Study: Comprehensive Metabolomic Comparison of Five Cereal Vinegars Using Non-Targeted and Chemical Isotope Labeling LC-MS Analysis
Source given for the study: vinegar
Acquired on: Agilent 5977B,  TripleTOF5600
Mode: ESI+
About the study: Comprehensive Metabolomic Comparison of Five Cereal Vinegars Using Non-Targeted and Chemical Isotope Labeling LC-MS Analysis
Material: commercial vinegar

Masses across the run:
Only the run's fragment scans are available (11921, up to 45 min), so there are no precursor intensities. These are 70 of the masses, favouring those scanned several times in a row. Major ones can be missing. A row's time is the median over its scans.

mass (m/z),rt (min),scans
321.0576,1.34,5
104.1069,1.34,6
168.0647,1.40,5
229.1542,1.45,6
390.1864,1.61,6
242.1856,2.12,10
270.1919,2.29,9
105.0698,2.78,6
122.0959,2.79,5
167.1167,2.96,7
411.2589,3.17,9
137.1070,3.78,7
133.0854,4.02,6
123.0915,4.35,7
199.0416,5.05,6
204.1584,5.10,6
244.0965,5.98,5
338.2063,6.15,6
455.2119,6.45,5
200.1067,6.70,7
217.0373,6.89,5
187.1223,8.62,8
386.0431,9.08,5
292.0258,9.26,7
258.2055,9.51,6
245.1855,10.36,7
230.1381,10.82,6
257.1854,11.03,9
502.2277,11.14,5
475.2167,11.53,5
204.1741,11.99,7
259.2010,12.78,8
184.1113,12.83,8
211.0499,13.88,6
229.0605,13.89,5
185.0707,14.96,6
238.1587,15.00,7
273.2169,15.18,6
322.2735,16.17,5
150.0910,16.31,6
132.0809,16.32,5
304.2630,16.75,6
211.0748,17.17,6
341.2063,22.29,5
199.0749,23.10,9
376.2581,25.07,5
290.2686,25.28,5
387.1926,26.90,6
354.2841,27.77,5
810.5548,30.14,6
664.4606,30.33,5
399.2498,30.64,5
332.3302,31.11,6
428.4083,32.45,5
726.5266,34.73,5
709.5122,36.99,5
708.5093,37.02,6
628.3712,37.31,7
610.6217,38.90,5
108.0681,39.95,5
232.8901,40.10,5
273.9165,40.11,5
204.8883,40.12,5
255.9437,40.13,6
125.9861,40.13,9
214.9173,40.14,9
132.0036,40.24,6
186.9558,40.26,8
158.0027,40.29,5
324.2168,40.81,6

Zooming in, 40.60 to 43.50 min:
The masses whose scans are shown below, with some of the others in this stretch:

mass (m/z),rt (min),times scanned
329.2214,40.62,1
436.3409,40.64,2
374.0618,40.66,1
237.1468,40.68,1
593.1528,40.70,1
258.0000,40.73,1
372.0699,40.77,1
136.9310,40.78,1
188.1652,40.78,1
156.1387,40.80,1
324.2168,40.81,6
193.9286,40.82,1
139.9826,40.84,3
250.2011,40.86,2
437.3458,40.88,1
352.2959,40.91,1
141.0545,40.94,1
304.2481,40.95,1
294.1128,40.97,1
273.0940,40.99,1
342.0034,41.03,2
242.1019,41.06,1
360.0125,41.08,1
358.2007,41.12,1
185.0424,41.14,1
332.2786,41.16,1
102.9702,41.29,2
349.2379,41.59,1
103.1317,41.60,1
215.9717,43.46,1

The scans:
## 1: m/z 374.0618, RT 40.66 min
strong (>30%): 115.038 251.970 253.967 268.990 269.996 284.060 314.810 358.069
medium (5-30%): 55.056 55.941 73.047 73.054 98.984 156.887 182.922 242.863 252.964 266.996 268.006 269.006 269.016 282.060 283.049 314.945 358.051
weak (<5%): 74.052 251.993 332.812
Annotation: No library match. Ranked ion formulas (unconfirmed): C17H16N3O3S2+ 0.30.

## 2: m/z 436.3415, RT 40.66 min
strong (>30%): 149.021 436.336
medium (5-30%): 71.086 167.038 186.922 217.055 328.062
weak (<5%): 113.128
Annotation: Ion formula C26H46NO4+; adduct and structure open. A better scan would help confirm this. Much of the strong signal is not assigned to this ion.

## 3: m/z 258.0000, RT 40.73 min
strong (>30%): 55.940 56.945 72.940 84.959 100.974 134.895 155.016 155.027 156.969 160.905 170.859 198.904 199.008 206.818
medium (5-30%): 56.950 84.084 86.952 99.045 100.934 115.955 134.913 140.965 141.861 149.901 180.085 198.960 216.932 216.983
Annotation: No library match. No confident formula.

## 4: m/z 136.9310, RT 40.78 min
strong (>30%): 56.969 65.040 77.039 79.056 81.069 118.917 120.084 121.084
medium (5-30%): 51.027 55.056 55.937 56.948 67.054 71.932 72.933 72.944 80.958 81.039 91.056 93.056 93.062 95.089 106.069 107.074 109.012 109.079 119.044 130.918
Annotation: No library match. No confident formula.

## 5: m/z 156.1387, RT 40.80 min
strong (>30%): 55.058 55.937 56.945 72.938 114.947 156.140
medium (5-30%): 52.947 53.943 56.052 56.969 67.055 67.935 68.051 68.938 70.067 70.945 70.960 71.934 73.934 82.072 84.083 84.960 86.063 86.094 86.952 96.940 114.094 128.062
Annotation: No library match. No confident formula. Low-mass fragments fit 67.055 C5H7+.

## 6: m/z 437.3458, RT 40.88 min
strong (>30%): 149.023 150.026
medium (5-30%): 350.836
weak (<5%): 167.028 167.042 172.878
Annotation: Best ion formula, uncertain: C26H46NO4+. The selected precursor is its M+1 isotope peak. Confidence 0.53.

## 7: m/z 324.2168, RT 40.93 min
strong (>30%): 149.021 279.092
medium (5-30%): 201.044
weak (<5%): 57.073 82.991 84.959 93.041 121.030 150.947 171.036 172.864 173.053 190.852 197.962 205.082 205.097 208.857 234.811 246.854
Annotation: Best ion formula, uncertain: C18H30NO4+. A better scan would help confirm this. Much of the strong signal is not assigned to this ion.

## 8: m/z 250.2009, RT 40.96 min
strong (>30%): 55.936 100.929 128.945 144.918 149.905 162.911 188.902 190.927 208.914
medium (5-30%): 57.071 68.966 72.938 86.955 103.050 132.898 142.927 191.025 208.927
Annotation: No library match. No confident formula. Low-mass fragments fit 57.071 C4H9+.

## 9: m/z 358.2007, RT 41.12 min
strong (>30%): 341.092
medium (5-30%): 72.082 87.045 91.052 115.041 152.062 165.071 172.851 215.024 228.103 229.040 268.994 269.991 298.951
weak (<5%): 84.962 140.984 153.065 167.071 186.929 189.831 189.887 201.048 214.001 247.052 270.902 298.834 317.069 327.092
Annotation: Best ion formula, uncertain: C21H28NO4+. Much of the strong signal is not assigned to this ion.

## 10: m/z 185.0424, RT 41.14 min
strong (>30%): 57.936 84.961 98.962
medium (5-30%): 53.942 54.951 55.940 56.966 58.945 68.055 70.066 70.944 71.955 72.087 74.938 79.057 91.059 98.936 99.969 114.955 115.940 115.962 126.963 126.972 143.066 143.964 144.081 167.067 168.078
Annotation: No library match. No confident formula.

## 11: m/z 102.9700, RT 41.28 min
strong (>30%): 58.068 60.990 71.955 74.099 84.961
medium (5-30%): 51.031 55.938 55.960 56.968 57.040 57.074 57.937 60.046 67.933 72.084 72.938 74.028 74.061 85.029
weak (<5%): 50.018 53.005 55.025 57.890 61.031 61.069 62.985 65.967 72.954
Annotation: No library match. No confident formula. Neutral losses: H2O to 84.961.

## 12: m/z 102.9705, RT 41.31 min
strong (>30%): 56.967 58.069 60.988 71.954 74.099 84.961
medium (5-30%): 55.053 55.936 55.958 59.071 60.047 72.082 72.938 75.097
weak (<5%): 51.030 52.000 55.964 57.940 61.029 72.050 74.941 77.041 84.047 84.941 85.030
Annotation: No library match. No confident formula. Neutral losses: H2O to 84.961.

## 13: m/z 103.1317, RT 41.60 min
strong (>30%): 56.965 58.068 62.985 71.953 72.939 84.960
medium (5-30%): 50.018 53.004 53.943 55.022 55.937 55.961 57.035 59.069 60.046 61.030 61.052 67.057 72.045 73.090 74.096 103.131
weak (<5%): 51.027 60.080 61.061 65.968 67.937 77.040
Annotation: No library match. No confident formula.

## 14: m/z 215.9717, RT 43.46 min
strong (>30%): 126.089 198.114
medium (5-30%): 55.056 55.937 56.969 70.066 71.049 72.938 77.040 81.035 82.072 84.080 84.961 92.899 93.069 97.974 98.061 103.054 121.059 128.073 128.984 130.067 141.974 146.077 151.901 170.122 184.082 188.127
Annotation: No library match. No confident formula.

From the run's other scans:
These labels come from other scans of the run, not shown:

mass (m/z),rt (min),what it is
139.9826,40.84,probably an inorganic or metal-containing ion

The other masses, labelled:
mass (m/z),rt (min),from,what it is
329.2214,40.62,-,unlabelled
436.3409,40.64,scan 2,probably C26H46NO4+ (the spectrum may be mixed)
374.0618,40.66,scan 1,unlabelled
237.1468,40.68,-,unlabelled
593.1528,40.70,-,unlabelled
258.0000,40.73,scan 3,unlabelled
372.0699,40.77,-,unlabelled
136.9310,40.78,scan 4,unlabelled
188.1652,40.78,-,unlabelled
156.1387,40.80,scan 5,unlabelled
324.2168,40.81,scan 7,tentatively C18H30NO4+ (the spectrum may be mixed)
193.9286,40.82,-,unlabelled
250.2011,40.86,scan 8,unlabelled
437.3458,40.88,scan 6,perhaps an isotope peak of C26H46NO4+
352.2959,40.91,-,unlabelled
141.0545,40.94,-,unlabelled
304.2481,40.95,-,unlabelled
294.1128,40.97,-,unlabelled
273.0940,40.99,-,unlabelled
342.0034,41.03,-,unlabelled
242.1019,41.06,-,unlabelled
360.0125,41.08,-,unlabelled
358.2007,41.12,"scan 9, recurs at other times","tentatively C21H28NO4+ (the spectrum may be mixed) (perhaps background, or a peak's tail)"
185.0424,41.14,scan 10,unlabelled
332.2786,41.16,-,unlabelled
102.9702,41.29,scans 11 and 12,unlabelled
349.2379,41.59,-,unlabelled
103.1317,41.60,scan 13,unlabelled
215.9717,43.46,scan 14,unlabelled